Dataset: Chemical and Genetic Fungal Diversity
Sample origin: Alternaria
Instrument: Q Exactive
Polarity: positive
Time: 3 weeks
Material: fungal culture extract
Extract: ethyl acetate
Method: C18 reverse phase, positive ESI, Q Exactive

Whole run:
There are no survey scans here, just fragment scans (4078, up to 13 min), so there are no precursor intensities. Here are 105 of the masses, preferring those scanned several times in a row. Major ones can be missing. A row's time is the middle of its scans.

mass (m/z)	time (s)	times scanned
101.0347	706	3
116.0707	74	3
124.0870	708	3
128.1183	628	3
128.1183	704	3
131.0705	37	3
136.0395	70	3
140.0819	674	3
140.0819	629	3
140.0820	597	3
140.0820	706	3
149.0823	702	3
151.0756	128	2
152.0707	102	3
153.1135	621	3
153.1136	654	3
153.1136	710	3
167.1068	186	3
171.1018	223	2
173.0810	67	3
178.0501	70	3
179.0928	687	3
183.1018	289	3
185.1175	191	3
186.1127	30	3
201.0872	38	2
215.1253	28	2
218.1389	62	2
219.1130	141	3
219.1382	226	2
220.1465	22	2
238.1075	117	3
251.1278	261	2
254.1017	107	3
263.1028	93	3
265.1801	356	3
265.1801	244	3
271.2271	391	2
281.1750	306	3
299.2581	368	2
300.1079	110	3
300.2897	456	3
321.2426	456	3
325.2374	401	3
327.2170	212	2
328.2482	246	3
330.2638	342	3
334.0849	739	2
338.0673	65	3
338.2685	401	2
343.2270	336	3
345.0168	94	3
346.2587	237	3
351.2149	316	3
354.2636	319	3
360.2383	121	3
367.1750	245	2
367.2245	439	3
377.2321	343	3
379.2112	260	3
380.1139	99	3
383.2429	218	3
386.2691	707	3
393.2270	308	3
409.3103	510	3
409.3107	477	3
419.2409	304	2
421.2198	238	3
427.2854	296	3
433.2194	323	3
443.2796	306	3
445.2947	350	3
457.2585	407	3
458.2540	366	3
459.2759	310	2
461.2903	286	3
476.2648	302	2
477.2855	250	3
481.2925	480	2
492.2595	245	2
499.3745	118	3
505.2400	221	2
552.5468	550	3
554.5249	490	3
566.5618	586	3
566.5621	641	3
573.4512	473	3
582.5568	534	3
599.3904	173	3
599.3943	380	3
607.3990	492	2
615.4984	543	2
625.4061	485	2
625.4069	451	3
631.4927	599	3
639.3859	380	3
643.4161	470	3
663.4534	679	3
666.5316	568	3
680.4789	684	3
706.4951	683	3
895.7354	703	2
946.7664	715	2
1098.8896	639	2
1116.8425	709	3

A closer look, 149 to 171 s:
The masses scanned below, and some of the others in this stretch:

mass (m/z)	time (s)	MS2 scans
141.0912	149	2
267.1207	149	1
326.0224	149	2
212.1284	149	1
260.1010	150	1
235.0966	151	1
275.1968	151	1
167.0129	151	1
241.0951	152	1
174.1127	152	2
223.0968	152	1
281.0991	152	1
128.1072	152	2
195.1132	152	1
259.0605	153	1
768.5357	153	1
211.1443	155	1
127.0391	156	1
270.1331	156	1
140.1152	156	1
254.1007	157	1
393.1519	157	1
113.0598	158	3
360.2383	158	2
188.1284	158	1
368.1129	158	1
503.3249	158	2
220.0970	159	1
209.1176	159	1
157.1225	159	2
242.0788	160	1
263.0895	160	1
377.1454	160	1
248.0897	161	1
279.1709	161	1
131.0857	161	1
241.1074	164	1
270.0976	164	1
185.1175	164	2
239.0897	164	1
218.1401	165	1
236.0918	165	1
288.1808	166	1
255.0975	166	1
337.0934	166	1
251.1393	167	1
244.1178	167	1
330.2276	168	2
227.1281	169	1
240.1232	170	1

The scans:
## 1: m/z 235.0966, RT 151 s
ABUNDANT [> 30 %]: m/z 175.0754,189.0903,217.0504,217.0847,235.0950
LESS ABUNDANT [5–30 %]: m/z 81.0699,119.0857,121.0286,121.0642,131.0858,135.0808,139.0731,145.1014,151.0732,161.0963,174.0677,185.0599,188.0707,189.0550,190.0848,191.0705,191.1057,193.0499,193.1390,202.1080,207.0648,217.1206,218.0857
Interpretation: Neutral losses: CH2O2 to 189.0903, C2H6O to 189.0550, C2H4O2 to 175.0754, C2H2O3 to 161.0963. By mass alone: 145.1014 C11H13+, 135.0808 C9H11O+, 131.0858 C10H11+, 119.0857 C9H11+, 81.0699 C6H9+. Formula: undetermined. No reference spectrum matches.

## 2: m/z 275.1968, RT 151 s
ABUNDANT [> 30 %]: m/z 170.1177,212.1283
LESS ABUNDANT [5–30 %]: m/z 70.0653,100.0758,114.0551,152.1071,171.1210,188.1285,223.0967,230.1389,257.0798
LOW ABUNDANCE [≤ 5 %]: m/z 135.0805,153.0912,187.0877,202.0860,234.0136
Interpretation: Best ion formula, uncertain: C13H27N2O4+.
Peak assignments:
  70.0653: C4H8N+
  100.0758: C5H10NO+ loss of C8H17NO3
  114.0551: C5H8NO2+ loss of C8H19NO2
  170.1177: C9H16NO2+ loss of C4H11NO2
  188.1285: C9H18NO3+ loss of C4H9NO
  212.1283: C11H18NO3+
  230.1389: C11H20NO4+ loss of C2H7N

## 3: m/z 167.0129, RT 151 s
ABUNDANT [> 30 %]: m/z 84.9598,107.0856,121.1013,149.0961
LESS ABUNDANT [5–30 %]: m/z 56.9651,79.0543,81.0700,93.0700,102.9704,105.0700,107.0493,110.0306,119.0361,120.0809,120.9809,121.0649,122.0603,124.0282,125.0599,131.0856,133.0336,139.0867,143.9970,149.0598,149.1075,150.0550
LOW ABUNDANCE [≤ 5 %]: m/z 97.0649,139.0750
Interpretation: Reads as inorganic or metal-containing ion. This scan alone may not settle the call.

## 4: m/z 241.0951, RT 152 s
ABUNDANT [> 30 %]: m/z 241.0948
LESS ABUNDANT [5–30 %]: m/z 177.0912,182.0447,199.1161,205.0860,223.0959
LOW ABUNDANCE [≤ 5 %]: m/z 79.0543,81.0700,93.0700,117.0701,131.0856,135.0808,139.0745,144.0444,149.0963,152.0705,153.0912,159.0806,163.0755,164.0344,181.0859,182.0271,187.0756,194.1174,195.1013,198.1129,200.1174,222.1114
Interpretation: Ion C12H14N2NaO2+, likely [M+Na]+ of C12H14N2O2; structure open. Another ion of the same compound would help confirm this.
Peak assignments:
  79.0543: C6H7+ loss of C6H7N2NaO2
  81.0700: C6H9+ loss of C6H5N2NaO2
  93.0700: C7H9+ loss of C5H5N2NaO2
  117.0701: C9H9+ loss of C3H5N2NaO2
  131.0856: C10H11+ loss of C2H3N2NaO2
  135.0808: C9H11O+ loss of C3H3N2NaO
  139.0745: C8H11O2+ loss of C4H3N2Na
  144.0444: C9H6NO+ loss of C3H8NNaO
  149.0963: C10H13O+ loss of C2HN2NaO
  152.0705: C8H10NO2+ loss of C4H4NNa
  153.0912: C9H13O2+ loss of C3HN2Na
  159.0806: C11H11O+ loss of CH3N2NaO
  163.0755: C10H11O2+ loss of C2H3N2Na
  177.0912: C11H13O2+ loss of CHN2Na
  181.0859: C11H12NNa+•
  182.0447: C9H7N2NaO+•
  187.0756: C12H11O2+ loss of H3N2Na
  241.0948: C12H14N2NaO2+ precursor

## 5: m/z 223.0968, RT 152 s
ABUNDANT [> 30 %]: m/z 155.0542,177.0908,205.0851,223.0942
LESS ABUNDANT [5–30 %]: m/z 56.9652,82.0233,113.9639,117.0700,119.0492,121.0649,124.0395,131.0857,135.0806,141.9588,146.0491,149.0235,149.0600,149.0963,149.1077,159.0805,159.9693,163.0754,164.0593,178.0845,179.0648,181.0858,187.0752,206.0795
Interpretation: Neutral losses: H2O to 205.0851, CH2O2 to 177.0908, C2H4O2 to 163.0754, CH2O2 + H2O to 159.0805. By mass alone: 149.1077 C9H13N2+, 149.0963 C10H13O+, 135.0806 C9H11O+, 131.0857 C10H11+, 121.0649 C8H9O+, 117.0700 C9H9+. Formula: undetermined. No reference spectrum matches.

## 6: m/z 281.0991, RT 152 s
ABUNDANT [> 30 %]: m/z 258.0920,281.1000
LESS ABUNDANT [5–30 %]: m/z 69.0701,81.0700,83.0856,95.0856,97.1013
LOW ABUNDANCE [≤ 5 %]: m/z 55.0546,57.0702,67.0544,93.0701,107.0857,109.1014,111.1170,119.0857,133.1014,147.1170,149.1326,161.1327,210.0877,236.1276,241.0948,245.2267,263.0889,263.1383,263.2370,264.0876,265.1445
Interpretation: Ion C12H18NaO6+, likely [M+Na]+ of C12H18O6; structure open.

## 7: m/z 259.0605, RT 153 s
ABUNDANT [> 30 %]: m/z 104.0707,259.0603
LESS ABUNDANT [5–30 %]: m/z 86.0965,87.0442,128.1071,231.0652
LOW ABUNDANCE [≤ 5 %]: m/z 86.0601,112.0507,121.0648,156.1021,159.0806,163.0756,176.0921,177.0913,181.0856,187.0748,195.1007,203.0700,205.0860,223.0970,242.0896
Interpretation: Neutral losses: CO to 231.0652. By mass alone: 121.0648 C8H9O+, 104.0707 C4H10NO2+, 87.0442 C4H7O2+, 86.0601 C4H8NO+. Formula: undetermined. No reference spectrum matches.

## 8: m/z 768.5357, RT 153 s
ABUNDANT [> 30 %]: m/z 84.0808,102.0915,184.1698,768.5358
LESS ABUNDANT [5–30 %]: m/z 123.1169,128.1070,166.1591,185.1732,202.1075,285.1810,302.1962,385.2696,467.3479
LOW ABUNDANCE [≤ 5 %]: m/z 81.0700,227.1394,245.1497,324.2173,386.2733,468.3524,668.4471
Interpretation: By mass alone: 166.1591 C11H20N+, 128.1070 C7H14NO+, 123.1169 C9H15+, 102.0915 C5H12NO+, 84.0808 C5H10N+. Often a marker: 84.0808 (lysine or pipecolate immonium); isomers are possible. Formula: undetermined. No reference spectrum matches.

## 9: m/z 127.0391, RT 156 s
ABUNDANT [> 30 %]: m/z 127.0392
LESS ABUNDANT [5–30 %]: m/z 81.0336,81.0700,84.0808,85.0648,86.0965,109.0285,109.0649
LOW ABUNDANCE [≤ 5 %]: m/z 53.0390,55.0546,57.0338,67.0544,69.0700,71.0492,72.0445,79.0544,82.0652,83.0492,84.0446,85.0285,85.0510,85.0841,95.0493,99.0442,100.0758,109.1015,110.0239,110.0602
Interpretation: Neutral losses: H2O to 109.0285, CO to 99.0442, C2H2O to 85.0285, CH2O2 to 81.0336. By mass alone: 109.0285 C6H5O2+, 99.0442 C5H7O2+, 95.0493 C6H7O+, 85.0285 C4H5O2+, 83.0492 C5H7O+, 81.0336 C5H5O+, 79.0544 C6H7+, 71.0492 C4H7O+, 67.0544 C5H7+, 57.0338 C3H5O+, 55.0546 C4H7+, 53.0390 C4H5+. Formula: undetermined. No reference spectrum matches.

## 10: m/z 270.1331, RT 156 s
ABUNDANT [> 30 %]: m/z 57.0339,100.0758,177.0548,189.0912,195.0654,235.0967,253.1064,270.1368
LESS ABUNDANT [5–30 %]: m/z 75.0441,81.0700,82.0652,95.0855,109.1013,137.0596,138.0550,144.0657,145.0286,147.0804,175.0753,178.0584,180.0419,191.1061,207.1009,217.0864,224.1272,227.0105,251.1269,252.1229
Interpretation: Best ion formula, uncertain: C13H20NO5+.
Peak assignments:
  57.0339: C3H5O+
  75.0441: C3H7O2+ loss of C10H13NO3
  81.0700: C6H9+ loss of C7H11NO5
  82.0652: C5H8N+ loss of C8H12O5
  95.0855: C7H11+ loss of C6H9NO5
  100.0758: C5H10NO+ loss of C8H10O4
  109.1013: C8H13+ loss of C5H7NO5
  137.0596: C8H9O2+ loss of C5H11NO3
  138.0550: C7H8NO2+ loss of C6H12O3
  144.0657: C6H10NO3+ loss of C7H10O2
  145.0286: C9H5O2+
  147.0804: C10H11O+ loss of C3H9NO4
  175.0753: C11H11O2+
  177.0548: C10H9O3+
  180.0419: C9H8O4+•
  189.0912: C12H13O2+
  191.1061: C12H15O2+ loss of CH5NO3
  195.0654: C10H11O4+ loss of C3H9NO
  207.1009: C12H15O3+ loss of CH5NO2
  217.0864: C13H13O3+ loss of 2 H2O + NH3
  235.0967: C13H15O4+ loss of H2O + NH3
  252.1229: C13H18NO4+ loss of H2O
  253.1064: C13H17O5+ loss of NH3
  270.1368: C13H20NO5+ precursor

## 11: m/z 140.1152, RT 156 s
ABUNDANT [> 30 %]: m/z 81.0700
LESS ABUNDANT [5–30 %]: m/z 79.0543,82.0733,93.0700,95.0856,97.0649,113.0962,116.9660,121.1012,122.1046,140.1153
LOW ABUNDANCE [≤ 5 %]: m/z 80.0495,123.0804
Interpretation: Ion formula C9H15O+; adduct and structure open. What was isolated is the M+1 isotope of that ion.

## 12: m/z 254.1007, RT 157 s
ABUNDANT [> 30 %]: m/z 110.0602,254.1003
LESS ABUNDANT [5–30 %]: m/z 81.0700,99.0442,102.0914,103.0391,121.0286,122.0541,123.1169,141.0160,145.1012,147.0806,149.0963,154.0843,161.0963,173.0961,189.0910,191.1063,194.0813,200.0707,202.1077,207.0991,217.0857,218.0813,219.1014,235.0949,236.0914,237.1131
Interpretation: Best ion formula, uncertain: C10H17NNaO5+. Another ion of the same compound would help confirm this.

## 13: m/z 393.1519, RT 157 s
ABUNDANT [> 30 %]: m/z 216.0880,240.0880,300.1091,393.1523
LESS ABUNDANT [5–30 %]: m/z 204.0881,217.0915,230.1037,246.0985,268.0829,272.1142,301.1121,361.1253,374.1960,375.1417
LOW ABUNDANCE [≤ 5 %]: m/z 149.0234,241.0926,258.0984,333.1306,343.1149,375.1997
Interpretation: [M+H]+ of C16H20N6O6; best candidate, uncertain: COC(=O)NC(C(=O)OC)C(O)Cc1c(C)nc2n(C)c3nc[nH]c3c(=O)n12.
Candidates for C16H20N6O6 [M+H]+, with the chance of each:
  COC(=O)NC(C(=O)OC)C(O)Cc1c(C)nc2n(C)c3nc[nH]c3c(=O)n12, p=67%
  COC(=O)NC(CC(O)c1c(C)nc2n(C)c3nc[nH]c3c(=O)n12)C(=O)OC (in silico), p=3%
  none of these, p=30%
Peak assignments:
  204.0881: C9H10N5O+ loss of C7H11NO5
  216.0880: C10H10N5O+ loss of C6H11NO5
  230.1037: C11H12N5O+ loss of C5H9NO5
  240.0880: C12H10N5O+ loss of C4H11NO5
  246.0985: C11H12N5O2+ loss of C5H9NO4
  268.0829: C13H10N5O2+
  272.1142: C13H14N5O2+ loss of C3H7NO4
  300.1091: C14H14N5O3+ loss of C2H7NO3
  361.1253: C15H17N6O5+ loss of CH4O
  375.1417: C16H19N6O5+ loss of H2O
  393.1523: C16H21N6O6+ precursor

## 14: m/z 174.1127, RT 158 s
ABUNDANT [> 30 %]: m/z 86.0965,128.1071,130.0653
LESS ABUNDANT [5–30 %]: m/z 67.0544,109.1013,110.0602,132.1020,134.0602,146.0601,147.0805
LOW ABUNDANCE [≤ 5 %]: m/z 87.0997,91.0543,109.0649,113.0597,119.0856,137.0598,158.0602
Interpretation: [M+H]+ of C8H15NO3; a weak lead is N-acetyl-l-leucine, CC(=O)NC(CC(C)C)C(=O)O or something close to it.
Peak assignments:
  67.0544: C5H7+ loss of C3H9NO3
  86.0965: C5H12N+ loss of C3H4O3
  110.0602: C6H8NO+
  128.1071: C7H14NO+ loss of CH2O2
  132.1020: C6H14NO2+ loss of C2H2O

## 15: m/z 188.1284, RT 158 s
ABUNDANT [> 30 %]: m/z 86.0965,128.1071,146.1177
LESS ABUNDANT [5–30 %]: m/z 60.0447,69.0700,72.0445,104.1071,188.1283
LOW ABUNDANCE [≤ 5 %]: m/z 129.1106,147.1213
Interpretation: Ion C9H18NO3+, likely [M+H]+ of C9H17NO3; structure open.
Candidates for C9H17NO3 [M+H]+, with the chance of each:
  5-acetamidopentyl acetate, CC(=O)NCCCCCOC(C)=O, p=28%
  none of these, p=72%
Peak assignments:
  60.0447: C2H6NO+ loss of C7H12O2
  69.0700: C5H9+ loss of C4H9NO3
  72.0445: C3H6NO+ loss of C6H12O2
  86.0965: C5H12N+ loss of C4H6O3
  104.1071: C5H14NO+ loss of C4H4O2
  128.1071: C7H14NO+ loss of C2H4O2
  146.1177: C7H16NO2+ loss of C2H2O
  188.1283: C9H18NO3+ precursor

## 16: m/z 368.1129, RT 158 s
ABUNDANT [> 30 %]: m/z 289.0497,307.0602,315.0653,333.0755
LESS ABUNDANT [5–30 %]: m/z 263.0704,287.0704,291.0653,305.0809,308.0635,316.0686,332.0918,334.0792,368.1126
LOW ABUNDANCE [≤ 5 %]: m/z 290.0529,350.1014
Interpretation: Ion C20H18NO6+, likely [M+H]+ of C20H17NO6; structure open.
Candidates for C20H17NO6 [M+H]+, with the chance of each:
  CC(O)C1(N)CC(=O)c2c(O)c3c(c(O)c2C1)C(=O)c1ccccc1C3=O (in silico), p=9%
  CC(=O)C1Cc2c(O)c3c(c(O)c2C(N)(O)C1)C(=O)c1ccccc1C3=O, p=5%
  NCC(=O)C1Cc2c(O)c3c(c(O)c2C(O)C1)C(=O)c1ccccc1C3=O, p=5%
  none of these, p=81%
Peak assignments:
  263.0704: C17H11O3+ loss of C3H7NO3
  287.0704: C19H11O3+
  291.0653: C18H11O4+ loss of C2H7NO2
  305.0809: C19H13O4+ loss of CH5NO2
  307.0602: C18H11O5+ loss of C2H7NO
  315.0653: C20H11O4+ loss of 2 H2O + NH3
  332.0918: C20H14NO4+ loss of 2 H2O
  333.0755: C20H13O5+ loss of H2O + NH3
  368.1126: C20H18NO6+ precursor

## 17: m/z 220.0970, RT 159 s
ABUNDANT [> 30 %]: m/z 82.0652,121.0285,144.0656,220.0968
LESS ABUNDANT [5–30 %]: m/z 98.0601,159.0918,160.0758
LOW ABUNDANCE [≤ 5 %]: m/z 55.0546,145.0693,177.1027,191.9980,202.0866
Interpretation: Ion formula C12H14NO3+; adduct and structure open.
Peak assignments:
  55.0546: C4H7+ loss of C8H7NO3
  82.0652: C5H8N+ loss of C7H6O3
  98.0601: C5H8NO+ loss of C7H6O2
  121.0285: C7H5O2+ loss of C5H9NO
  144.0656: C6H10NO3+ loss of C6H4
  160.0758: C10H10NO+ loss of C2H4O2
  220.0968: C12H14NO3+ precursor

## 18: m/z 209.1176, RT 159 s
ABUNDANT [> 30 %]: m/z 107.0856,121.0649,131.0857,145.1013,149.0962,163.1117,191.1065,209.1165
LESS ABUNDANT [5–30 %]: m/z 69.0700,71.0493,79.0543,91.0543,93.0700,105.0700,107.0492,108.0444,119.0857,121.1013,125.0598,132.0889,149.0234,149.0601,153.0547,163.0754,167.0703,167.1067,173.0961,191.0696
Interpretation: [M+H-H2O]+ of C12H18O4; a weak lead is 12-hydroxyjasmonic acid, O=C(O)CC1CCC(=O)C1CC=CCCO or something close to it.
Candidates for C12H18O4 [M+H-H2O]+, with the chance of each:
  12-hydroxyjasmonic acid, O=C(O)CC1CCC(=O)C1CC=CCCO, p=23%
  4'-hydroxyjasmonic acid, CC(O)C=CCC1C(=O)CCC1CC(=O)O, p=6%
  none of these, p=71%
Peak assignments:
  69.0700: C5H9+ loss of C7H8O3
  71.0493: C4H7O+ loss of C8H10O2
  79.0543: C6H7+ loss of C6H10O3
  91.0543: C7H7+ loss of C5H10O3
  93.0700: C7H9+ loss of C5H8O3
  105.0700: C8H9+ loss of C4H8O3
  107.0492: C7H7O+ loss of C5H10O2
  107.0856: C8H11+ loss of C4H6O3
  119.0857: C9H11+ loss of C3H6O3
  121.0649: C8H9O+ loss of C4H8O2
  125.0598: C7H9O2+ loss of C5H8O
  131.0857: C10H11+ loss of C2H6O3
  145.1013: C11H13+ loss of CH2O2 + H2O
  149.0601: C9H9O2+ loss of C3H8O
  149.0962: C10H13O+ loss of C2H4O2
  153.0547: C8H9O3+ loss of C4H8
  163.0754: C10H11O2+ loss of C2H6O
  163.1117: C11H15O+ loss of CH2O2
  167.0703: C9H11O3+ loss of C3H6
  167.1067: C10H15O2+ loss of C2H2O
  173.0961: C12H13O+ loss of 2 H2O
  191.1065: C12H15O2+ loss of H2O
  209.1165: C12H17O3+ precursor

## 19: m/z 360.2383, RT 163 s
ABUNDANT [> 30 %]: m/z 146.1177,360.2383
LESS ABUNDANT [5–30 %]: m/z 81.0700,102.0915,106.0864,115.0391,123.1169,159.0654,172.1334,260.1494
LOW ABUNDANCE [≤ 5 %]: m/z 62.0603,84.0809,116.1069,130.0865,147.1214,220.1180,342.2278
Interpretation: Ion C18H34NO6+, likely [M+H]+ of C18H33NO6; structure open.
Candidates for C18H33NO6 [M+H]+, with the chance of each:
  COC(=O)CCC(=O)OC1CC(C)(C)N(OCC(C)(C)O)C(C)(C)C1, p=4%
  CC(C)(O)CON1C(C)(C)CC(OC(=O)CCCC(=O)O)CC1(C)C, p=3%
  CC1(C)CC(O)CC(C)(C)N1CCOCCOC(=O)CCCC(=O)O (in silico), p=3%
  none of these, p=90%
Peak assignments:
  62.0603: C2H8NO+
  81.0700: C6H9+
  84.0809: C5H10N+
  102.0915: C5H12NO+
  106.0864: C4H12NO2+
  115.0391: C5H7O3+
  123.1169: C9H15+
  130.0865: C6H12NO2+
  146.1177: C7H16NO2+
  159.0654: C7H11O4+
  172.1334: C9H18NO2+ loss of C9H16O4
  220.1180: C9H18NO5+ loss of C9H16O
  260.1494: C12H22NO5+ loss of C6H12O
  342.2278: C18H32NO5+ loss of H2O
  360.2383: C18H34NO6+ precursor

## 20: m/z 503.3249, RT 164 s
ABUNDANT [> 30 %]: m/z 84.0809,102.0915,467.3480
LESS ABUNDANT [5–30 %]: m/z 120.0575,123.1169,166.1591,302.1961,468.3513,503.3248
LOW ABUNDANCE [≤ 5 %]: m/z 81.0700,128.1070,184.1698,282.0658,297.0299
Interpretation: Neutral losses: HCl to 467.3480. By mass alone: 166.1591 C11H20N+, 123.1169 C9H15+, 102.0915 C5H12NO+, 84.0809 C5H10N+. Often a marker: 84.0809 (lysine or pipecolate immonium); isomers are possible. Formula: undetermined. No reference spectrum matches.

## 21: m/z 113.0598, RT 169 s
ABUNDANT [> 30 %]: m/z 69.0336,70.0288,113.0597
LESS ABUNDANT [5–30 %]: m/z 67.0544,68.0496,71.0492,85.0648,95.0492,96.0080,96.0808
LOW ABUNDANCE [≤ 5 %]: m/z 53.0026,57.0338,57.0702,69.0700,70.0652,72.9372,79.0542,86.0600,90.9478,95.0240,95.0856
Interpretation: Ion formula C6H9O2+; adduct and structure open.
Candidates for C6H10O3 [M+H-H2O]+, with the chance of each:
  (Hydroxyethyl)methacrylate, C=C(C)C(=O)OCCO, p=14%
  none of these, p=86%
Peak assignments:
  57.0338: C3H5O+ loss of C3H4O
  57.0702: C4H9+ loss of C2O2
  67.0544: C5H7+ loss of CH2O2
  69.0336: C4H5O+ loss of C2H4O
  69.0700: C5H9+ loss of CO2
  71.0492: C4H7O+ loss of C2H2O
  85.0648: C5H9O+ loss of CO
  95.0492: C6H7O+ loss of H2O
  113.0597: C6H9O2+ precursor

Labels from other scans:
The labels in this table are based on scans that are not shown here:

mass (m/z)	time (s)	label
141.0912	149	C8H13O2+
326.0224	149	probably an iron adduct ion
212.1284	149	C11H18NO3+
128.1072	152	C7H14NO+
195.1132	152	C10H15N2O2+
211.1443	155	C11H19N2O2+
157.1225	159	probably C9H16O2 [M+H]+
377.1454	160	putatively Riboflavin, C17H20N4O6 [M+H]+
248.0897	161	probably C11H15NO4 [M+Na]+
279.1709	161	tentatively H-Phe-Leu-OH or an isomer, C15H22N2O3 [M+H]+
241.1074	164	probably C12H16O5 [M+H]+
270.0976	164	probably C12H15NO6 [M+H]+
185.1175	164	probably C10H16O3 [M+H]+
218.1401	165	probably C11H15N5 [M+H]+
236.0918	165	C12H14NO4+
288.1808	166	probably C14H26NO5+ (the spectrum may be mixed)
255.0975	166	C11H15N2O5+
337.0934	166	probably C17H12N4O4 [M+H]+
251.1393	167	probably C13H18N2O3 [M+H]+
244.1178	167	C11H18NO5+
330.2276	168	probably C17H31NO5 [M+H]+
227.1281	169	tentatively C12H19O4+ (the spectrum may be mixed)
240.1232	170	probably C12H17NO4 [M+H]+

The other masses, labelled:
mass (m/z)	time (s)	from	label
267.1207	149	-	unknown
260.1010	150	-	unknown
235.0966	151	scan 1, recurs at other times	unknown (perhaps background, or a peak's tail)
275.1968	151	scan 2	tentatively C13H27N2O4+
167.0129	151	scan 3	probably an inorganic or metal-containing ion
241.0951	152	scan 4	probably C12H14N2O2 [M+Na]+
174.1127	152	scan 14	tentatively N-acetyl-l-leucine or an isomer, C8H15NO3 [M+H]+
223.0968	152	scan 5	unknown
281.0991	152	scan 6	probably C12H18O6 [M+Na]+
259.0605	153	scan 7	unknown
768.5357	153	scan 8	unknown
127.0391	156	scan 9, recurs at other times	unknown (perhaps background, or a peak's tail)
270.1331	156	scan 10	tentatively C13H20NO5+
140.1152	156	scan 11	perhaps an isotope peak of C9H15O+
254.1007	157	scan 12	tentatively C10H17NNaO5+
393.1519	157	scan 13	tentatively COC(=O)NC(C(=O)OC)C(O)Cc1c(C)nc2n(C)c3nc[nH]c3c(=O)n12, C16H20N6O6 [M+H]+
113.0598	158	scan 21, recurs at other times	C6H9O2+ (perhaps background, or a peak's tail)
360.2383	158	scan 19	probably C18H33NO6 [M+H]+
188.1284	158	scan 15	probably C9H17NO3 [M+H]+
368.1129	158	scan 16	probably C20H17NO6 [M+H]+
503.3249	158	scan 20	unknown
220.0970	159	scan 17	C12H14NO3+
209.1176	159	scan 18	tentatively 12-hydroxyjasmonic acid or an isomer, C12H18O4 [M+H-H2O]+
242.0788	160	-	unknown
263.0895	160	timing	probably [M+Na]+ of the molecule that gives 241.1074 (C12H16O5)
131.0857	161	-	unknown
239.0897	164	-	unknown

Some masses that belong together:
- At 164 s, 2 masses probably come from one molecule, C12H16O5: 241.1074 [M+H]+ and 263.0895 [M+Na]+.